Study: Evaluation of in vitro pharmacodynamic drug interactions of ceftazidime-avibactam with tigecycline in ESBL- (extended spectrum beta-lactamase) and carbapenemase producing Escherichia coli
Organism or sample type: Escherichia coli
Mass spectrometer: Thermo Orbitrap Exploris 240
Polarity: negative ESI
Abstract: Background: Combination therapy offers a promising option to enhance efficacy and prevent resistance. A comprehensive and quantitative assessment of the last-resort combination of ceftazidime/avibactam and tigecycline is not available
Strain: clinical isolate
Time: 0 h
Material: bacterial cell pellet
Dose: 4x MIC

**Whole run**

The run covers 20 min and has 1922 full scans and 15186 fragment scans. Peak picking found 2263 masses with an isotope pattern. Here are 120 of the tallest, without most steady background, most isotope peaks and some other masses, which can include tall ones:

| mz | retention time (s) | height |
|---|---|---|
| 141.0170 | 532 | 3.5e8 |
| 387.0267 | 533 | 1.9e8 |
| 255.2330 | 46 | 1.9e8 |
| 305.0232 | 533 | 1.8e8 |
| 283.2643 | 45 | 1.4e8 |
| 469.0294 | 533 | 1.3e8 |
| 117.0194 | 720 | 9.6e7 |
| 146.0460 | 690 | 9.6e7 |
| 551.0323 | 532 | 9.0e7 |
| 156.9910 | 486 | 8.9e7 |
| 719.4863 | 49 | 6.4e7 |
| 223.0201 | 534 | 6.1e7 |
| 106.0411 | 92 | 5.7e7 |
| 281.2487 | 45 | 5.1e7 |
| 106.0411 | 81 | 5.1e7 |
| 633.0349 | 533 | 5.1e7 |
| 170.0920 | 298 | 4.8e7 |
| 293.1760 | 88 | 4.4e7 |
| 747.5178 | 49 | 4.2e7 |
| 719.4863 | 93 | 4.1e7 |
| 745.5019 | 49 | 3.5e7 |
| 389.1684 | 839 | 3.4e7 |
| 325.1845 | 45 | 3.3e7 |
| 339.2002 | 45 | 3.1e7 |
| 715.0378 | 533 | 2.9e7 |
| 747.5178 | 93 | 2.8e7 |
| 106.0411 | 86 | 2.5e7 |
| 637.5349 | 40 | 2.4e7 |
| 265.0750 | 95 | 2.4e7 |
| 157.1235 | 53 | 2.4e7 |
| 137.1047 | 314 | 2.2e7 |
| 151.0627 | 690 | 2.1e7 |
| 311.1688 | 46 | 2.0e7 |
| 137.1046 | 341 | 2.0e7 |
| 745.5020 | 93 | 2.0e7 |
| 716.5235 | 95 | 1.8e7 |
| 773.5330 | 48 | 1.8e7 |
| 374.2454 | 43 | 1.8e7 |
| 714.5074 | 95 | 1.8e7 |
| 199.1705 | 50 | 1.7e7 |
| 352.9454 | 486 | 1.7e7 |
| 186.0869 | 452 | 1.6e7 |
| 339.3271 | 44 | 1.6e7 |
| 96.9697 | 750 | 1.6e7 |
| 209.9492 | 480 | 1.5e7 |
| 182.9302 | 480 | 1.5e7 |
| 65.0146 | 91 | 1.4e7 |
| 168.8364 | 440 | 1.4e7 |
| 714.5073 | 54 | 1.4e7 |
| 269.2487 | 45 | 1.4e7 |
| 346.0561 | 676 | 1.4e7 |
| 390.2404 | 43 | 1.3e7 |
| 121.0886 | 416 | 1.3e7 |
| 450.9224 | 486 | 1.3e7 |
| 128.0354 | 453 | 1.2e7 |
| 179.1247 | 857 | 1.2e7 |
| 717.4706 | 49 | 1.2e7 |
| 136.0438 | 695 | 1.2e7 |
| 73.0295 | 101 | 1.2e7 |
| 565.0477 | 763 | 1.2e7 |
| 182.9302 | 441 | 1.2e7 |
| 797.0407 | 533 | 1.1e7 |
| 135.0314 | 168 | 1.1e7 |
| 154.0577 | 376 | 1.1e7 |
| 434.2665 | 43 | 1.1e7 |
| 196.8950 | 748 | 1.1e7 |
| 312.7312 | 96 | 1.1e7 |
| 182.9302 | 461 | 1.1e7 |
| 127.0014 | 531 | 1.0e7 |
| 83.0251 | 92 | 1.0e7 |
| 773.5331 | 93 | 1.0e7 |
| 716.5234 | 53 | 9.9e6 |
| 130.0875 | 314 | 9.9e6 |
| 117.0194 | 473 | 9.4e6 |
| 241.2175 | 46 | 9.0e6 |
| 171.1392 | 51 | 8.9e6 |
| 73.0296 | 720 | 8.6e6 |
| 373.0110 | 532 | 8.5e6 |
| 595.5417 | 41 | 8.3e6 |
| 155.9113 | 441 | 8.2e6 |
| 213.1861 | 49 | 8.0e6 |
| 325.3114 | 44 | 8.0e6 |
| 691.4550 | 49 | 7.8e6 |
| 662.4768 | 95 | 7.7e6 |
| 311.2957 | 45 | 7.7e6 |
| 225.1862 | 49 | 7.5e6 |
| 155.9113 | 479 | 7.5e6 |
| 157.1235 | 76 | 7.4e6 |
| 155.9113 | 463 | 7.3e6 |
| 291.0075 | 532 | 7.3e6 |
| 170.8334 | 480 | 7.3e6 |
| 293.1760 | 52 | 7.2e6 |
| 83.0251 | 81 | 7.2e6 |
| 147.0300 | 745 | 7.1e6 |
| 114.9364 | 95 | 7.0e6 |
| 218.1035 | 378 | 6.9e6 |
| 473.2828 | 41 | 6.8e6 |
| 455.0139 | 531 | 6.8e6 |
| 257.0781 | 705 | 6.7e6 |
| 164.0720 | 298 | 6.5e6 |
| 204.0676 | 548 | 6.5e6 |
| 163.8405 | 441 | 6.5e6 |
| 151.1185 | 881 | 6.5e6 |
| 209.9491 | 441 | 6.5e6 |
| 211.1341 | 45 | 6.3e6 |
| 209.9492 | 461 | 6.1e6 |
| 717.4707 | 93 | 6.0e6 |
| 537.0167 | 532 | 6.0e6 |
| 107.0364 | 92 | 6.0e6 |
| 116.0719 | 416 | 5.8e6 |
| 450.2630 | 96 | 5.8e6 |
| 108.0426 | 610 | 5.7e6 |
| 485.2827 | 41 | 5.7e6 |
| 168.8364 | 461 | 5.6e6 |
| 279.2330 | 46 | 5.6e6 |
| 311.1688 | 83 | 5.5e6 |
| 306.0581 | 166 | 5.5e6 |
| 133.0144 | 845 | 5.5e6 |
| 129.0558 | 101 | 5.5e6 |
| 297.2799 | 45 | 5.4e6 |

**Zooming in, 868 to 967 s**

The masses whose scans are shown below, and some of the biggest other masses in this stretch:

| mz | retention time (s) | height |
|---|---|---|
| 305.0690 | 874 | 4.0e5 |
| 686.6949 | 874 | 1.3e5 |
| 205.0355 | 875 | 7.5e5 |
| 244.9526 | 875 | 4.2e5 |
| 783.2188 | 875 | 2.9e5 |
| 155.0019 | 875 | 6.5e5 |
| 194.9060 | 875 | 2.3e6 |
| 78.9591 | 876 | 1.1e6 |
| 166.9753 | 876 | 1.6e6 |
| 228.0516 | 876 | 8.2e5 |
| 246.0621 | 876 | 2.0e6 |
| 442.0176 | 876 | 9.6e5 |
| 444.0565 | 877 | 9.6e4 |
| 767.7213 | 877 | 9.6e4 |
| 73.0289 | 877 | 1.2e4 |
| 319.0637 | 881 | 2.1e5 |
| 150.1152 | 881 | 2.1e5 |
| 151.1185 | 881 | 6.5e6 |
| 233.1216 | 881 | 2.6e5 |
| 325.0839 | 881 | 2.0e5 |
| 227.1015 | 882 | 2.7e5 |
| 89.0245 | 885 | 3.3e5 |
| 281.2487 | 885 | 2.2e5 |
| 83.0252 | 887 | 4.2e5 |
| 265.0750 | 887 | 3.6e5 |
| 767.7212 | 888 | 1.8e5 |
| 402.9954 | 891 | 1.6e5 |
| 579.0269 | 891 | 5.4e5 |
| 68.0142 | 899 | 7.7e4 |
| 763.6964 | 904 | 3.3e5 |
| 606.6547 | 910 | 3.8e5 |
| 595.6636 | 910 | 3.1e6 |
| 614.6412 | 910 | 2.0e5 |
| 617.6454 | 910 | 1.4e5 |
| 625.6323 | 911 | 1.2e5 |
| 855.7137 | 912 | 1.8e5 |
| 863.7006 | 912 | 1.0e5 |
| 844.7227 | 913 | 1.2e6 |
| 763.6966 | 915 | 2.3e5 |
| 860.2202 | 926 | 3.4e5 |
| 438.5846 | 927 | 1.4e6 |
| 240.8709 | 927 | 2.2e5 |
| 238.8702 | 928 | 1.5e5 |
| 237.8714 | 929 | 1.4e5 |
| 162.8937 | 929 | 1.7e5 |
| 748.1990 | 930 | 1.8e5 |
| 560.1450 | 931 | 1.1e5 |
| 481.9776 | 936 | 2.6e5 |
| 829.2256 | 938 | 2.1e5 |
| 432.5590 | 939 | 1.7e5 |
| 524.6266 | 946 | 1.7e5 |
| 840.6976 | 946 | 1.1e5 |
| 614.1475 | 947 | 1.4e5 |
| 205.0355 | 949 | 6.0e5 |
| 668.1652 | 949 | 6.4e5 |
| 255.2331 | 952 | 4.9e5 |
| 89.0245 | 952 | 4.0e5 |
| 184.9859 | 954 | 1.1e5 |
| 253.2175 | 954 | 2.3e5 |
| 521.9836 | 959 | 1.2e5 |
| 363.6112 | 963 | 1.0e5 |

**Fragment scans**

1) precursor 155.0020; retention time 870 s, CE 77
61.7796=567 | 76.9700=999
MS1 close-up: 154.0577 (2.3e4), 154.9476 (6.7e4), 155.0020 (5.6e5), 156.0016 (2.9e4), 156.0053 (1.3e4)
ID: Ion formula C3H7O5S-; adduct and structure open. This scan alone may not settle the call. Confidence 0.93.
Assigned peaks: 76.9700: CHO2S-

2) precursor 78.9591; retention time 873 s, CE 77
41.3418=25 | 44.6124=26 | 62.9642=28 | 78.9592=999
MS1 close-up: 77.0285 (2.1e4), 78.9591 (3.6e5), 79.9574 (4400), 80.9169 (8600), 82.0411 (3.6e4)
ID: Ion formula O3P-; adduct and structure open. Possibly formed in the source.

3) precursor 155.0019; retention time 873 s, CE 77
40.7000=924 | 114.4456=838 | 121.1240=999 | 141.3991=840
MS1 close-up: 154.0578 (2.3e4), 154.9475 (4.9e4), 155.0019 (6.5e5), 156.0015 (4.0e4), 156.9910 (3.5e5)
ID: Ion formula probably C3H7O5S-. This scan alone may not settle the call. Some main peaks are unassigned, so the spectrum may be mixed.

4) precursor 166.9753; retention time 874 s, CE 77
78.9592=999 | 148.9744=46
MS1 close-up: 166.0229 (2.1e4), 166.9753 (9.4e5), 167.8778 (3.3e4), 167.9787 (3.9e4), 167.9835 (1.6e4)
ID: C3H4O6P-; most likely C3H5O6P as [M-H]-. No structure assigned. Confidence 0.93.
Assigned peaks: 78.9592: O3P-
Possible structures for C3H5O6P [M-H]- (probability): Phosphoenolpyruvate, C=C(OP(=O)(O)O)C(=O)O 36%; Phosphonopyruvate, O=C(O)C(=O)CP(=O)(O)O 4%; phosphono 2-hydroxyprop-2-enoate, C=C(O)C(=O)OP(=O)(O)O 3%; other 57%

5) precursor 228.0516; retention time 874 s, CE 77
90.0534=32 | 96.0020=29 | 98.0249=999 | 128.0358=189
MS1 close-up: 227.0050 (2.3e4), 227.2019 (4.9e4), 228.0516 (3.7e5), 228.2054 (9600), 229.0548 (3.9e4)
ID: C9H10NO6-; most likely C9H11NO6 as [M-H]-. No structure assigned. Confidence 0.75.
Assigned peaks: 128.0358: C5H6NO3-; 98.0249: C4H4NO2-
Possible structures for C9H11NO6 [M-H]- (probability): 2-(2,5-dioxopyrrolidin-1-yl)pentanedioic acid, O=C(O)CCC(C(=O)O)N1C(=O)CCC1=O 14%; 3-(2,5-dioxopyrrolidin-1-yl)-4-methoxy-4-oxobutanoic acid, COC(=O)C(CC(=O)O)N1C(=O)CCC1=O 3%; other 83%

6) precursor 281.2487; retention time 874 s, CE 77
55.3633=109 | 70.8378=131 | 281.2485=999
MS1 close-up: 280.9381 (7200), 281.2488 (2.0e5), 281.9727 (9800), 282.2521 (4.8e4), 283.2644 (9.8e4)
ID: Ion formula C18H33O2-; adduct and structure open. This scan alone may not settle the call.

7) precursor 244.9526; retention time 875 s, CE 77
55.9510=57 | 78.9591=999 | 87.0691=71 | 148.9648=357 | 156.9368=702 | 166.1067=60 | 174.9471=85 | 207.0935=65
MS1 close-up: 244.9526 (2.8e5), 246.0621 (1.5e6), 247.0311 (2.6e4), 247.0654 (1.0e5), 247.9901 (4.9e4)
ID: Reads as inorganic or metal-containing ion. Confidence 0.80.

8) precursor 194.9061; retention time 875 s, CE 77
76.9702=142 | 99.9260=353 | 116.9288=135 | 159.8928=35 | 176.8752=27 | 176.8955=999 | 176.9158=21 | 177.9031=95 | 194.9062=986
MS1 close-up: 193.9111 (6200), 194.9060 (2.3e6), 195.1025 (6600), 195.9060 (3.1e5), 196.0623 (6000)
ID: Reads as inorganic or metal-containing ion. Confidence 0.80.

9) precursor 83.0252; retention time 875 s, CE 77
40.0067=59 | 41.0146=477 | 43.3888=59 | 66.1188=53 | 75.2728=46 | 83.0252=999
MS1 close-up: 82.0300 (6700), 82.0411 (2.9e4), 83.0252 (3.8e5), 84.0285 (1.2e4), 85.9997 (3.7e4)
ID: C3H3N2O-; most likely C3H4N2O as [M-H]-. No structure assigned. Confidence 0.98.
Possible structures for C3H4N2O [M-H]- (probability): N-cyanoacetamide, CC(=O)NC#N 45%; other 55%

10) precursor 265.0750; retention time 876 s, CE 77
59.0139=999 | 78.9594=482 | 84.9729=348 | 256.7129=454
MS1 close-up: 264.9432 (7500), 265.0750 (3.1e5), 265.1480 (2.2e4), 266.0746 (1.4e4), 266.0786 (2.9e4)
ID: Ion formula probably C10H17O6S-. This scan alone may not settle the call.

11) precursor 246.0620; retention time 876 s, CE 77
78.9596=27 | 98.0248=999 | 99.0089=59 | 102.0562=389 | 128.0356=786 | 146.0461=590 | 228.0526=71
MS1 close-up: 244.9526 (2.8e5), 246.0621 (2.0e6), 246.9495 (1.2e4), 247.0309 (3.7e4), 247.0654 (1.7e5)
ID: Likely N(2)-Succinylglutamate, O=C(O)CCC(=O)NC(CCC(=O)O)C(=O)O (C9H13NO7, [M-H]-). Confidence 0.71. Likely class: Carboxylic acids and derivatives.
Assigned peaks: 146.0461: C5H8NO4-; 128.0356: C5H6NO3-; 102.0562: C4H8NO2-; 99.0089: C4H3O3-; 98.0248: C4H4NO2-
Possible structures for C9H13NO7 [M-H]- (probability): N(2)-Succinylglutamate, O=C(O)CCC(=O)NC(CCC(=O)O)C(=O)O 71%; other 29%

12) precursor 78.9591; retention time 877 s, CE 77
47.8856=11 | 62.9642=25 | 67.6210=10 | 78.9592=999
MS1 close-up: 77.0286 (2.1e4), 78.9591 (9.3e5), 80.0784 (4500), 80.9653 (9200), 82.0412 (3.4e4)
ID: Elutes with scan 4, whose fragments include this mass, so it may be a piece broken off in the ion source. From this scan alone: Ion formula O3P-; adduct and structure open. Possibly formed in the source.

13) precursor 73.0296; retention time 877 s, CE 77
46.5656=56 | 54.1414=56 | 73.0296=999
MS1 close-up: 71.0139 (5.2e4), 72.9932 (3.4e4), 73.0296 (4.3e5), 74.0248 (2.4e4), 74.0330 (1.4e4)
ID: Ion formula C3H5O2-; adduct and structure open. This scan alone may not settle the call.

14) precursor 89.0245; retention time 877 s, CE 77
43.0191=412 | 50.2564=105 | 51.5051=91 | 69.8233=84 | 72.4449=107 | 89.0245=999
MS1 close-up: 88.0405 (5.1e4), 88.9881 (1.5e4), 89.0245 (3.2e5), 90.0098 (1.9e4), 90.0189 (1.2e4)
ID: Ion formula C3H5O3-; adduct and structure open. This scan alone may not settle the call. Confidence 0.98.
Assigned peaks: 89.0245: C3H5O3- (precursor); 43.0191: C2H3O-

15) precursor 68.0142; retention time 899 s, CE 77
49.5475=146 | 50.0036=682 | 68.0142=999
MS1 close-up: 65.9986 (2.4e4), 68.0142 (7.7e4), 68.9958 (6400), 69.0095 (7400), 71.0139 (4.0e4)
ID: C3H2NO-; most likely C3H3NO as [M-H]-. No structure assigned. This scan alone may not settle the call. Confidence 0.85.
Assigned peaks: 68.0142: C3H2NO- (precursor); 50.0036: C3N-

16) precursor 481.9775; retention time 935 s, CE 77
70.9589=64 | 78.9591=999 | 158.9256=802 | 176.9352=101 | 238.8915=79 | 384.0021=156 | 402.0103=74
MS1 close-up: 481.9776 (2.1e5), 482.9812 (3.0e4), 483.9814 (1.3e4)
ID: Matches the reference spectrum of Cytidine triphosphate. Formula C9H16N3O14P3, ion [M-H]-, structure Nc1ccn(C2OC(COP(=O)(O)OP(=O)(O)OP(=O)(O)O)C(O)C2O)c(=O)n1.
Assigned peaks: 402.0103: C9H14N3O11P2-; 78.9591: O3P- metaphosphate

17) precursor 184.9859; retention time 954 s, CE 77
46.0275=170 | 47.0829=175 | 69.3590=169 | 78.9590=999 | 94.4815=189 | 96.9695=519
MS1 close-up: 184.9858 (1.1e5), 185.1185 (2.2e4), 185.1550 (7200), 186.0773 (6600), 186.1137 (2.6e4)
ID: C3H6O7P-; most likely C3H7O7P as [M-H]-. No structure assigned. Confidence 0.96.
Assigned peaks: 96.9695: H2O4P-; 78.9590: O3P-
Possible structures for C3H7O7P [M-H]- (probability): 3-phosphoglyceric acid, O=C(O)C(O)COP(=O)(O)O 41%; 2-phosphoglyceric acid, O=C(O)C(CO)OP(=O)(O)O 29%; (3-hydroperoxy-2-oxopropyl) dihydrogen phosphate, O=C(COO)COP(=O)(O)O 5%; other 25%

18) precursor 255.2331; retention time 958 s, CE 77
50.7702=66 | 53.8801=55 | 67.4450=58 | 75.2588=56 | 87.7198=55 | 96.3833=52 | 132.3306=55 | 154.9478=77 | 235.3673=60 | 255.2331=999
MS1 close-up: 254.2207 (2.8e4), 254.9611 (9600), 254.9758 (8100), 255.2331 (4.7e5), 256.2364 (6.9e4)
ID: Ion formula C16H31O2-; adduct and structure open. This scan alone may not settle the call.

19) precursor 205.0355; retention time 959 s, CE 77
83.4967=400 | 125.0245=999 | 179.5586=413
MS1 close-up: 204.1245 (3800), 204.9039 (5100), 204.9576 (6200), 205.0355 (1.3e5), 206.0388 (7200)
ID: C7H9O7-; most likely C7H10O7 as [M-H]-. No structure assigned. This scan alone may not settle the call. Confidence 0.73.
Assigned peaks: 125.0245: C6H5O3-
Possible structures for C7H10O7 [M-H]- (probability): Homocitric acid, O=C(O)CCC(O)(CC(=O)O)C(=O)O 37%; CC1(O)C(O)=C(C(=O)O)OC(O)C1O 14%; 2-methylcitrate, CC(C(=O)O)C(O)(CC(=O)O)C(=O)O 7%; other 42%

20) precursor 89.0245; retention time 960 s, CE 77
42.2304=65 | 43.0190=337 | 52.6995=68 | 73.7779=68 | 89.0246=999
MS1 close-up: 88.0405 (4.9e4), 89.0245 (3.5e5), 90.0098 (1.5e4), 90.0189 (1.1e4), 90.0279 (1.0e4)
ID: Ion formula C3H5O3-; adduct and structure open. This scan alone may not settle the call. Confidence 0.98.
Assigned peaks: 89.0246: C3H5O3- (precursor); 43.0190: C2H3O-

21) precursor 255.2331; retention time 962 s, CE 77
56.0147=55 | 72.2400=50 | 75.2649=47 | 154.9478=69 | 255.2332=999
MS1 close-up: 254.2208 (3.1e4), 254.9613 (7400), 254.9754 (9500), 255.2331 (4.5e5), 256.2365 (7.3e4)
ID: Ion formula C16H31O2-; adduct and structure open. This scan alone may not settle the call.

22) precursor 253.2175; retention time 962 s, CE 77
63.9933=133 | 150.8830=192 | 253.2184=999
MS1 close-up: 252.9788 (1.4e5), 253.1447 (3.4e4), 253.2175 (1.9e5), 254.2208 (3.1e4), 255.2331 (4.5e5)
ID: Ion formula C16H29O2-; adduct and structure open. This scan alone may not settle the call.

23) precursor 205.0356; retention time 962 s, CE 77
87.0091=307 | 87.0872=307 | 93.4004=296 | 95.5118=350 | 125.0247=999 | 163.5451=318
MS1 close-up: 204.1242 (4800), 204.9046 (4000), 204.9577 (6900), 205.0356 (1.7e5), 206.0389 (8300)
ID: C7H9O7-; most likely C7H10O7 as [M-H]-. No structure assigned. Confidence 0.78.
Assigned peaks: 125.0247: C6H5O3-; 87.0091: C3H3O3-
Possible structures for C7H10O7 [M-H]- (probability): Homocitric acid, O=C(O)CCC(O)(CC(=O)O)C(=O)O 34%; 2-methylcitrate, CC(C(=O)O)C(O)(CC(=O)O)C(=O)O 17%; 2-methylisocitrate, CC(O)(C(=O)O)C(CC(=O)O)C(=O)O 13%; 3,5-dihydroxy-4-oxoheptanedioic acid, O=C(O)CC(O)C(=O)C(O)CC(=O)O 4%; other 32%

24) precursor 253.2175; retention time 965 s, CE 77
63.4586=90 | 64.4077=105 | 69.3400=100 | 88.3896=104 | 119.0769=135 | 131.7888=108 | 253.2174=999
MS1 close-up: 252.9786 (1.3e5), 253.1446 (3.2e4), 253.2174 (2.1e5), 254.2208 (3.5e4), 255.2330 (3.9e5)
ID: Ion formula C16H29O2-; adduct and structure open. This scan alone may not settle the call.

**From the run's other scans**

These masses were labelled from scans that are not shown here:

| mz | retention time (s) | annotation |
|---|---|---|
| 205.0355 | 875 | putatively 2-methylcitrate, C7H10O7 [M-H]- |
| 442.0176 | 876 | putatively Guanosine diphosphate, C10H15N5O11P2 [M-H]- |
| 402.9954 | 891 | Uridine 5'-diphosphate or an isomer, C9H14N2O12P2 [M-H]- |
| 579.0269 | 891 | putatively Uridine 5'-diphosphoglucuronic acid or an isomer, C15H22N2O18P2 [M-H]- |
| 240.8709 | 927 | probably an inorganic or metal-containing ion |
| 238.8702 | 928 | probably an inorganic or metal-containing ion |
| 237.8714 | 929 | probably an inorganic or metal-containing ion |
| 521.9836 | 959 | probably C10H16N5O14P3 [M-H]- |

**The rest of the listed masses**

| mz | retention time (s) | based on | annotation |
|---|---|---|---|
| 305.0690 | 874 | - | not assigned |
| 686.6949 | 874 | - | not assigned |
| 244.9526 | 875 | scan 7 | probably an inorganic or metal-containing ion |
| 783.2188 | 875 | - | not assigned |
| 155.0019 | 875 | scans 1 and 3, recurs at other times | probably C3H7O5S- (perhaps background, or a peak's tail) |
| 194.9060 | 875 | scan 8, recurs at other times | probably an inorganic or metal-containing ion (perhaps background, or a peak's tail) |
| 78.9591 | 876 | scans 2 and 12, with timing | O3P-, probably an in-source fragment of the molecule that gives 166.9753 (C3H5O6P) |
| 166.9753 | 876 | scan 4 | probably C3H5O6P [M-H]- |
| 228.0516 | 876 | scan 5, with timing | probably [M-H-H2O]- of the molecule that gives 246.0621 (likely N(2)-Succinylglutamate) |
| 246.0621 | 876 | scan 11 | likely N(2)-Succinylglutamate, C9H13NO7 [M-H]- |
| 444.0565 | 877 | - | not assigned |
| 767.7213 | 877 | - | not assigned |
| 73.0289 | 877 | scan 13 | probably C3H5O2- |
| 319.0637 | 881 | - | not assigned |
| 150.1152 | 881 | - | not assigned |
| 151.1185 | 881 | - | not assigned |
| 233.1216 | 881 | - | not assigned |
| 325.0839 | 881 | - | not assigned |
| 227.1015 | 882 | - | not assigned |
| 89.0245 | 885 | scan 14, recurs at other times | probably C3H5O3- (perhaps background, or a peak's tail) |
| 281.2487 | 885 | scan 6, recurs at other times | probably C18H33O2- (perhaps background, or a peak's tail) |
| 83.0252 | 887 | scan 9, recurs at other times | probably C3H4N2O [M-H]- (perhaps background, or a peak's tail) |
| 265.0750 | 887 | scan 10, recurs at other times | tentatively C10H17O6S- (perhaps background, or a peak's tail) |
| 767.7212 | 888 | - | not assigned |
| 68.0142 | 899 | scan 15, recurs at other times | probably C3H3NO [M-H]- (perhaps background, or a peak's tail) |
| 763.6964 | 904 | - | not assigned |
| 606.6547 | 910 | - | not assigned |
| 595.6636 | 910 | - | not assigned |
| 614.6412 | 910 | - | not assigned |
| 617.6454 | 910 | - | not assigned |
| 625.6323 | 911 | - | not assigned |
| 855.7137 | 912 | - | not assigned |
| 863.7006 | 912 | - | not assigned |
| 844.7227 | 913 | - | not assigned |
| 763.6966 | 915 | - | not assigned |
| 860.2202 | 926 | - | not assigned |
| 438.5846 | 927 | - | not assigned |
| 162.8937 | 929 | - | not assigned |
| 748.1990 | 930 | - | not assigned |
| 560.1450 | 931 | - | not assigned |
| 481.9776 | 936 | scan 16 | putatively Cytidine triphosphate, C9H16N3O14P3 [M-H]- |
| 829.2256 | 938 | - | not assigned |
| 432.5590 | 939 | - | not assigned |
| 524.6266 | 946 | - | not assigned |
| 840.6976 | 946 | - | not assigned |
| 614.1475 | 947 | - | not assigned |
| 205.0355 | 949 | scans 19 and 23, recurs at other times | probably C7H10O7 [M-H]- (perhaps background, or a peak's tail) |
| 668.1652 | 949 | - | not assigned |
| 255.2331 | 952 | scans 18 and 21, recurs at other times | probably C16H31O2- (perhaps background, or a peak's tail) |
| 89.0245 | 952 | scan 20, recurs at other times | probably C3H5O3- (perhaps background, or a peak's tail) |
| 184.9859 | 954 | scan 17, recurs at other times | probably C3H7O7P [M-H]- (perhaps background, or a peak's tail) |
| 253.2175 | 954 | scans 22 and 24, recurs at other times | probably C16H29O2- (perhaps background, or a peak's tail) |
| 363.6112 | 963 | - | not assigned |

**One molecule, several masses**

- At 876 s, 2 masses probably come from one molecule, likely N(2)-Succinylglutamate (C9H13NO7): 246.0621 [M-H]- and 228.0516 [M-H-H2O]-.
- At 876 s, 2 masses probably come from one molecule, C3H5O6P: 166.9753 [M-H]- and 78.9591 fragment.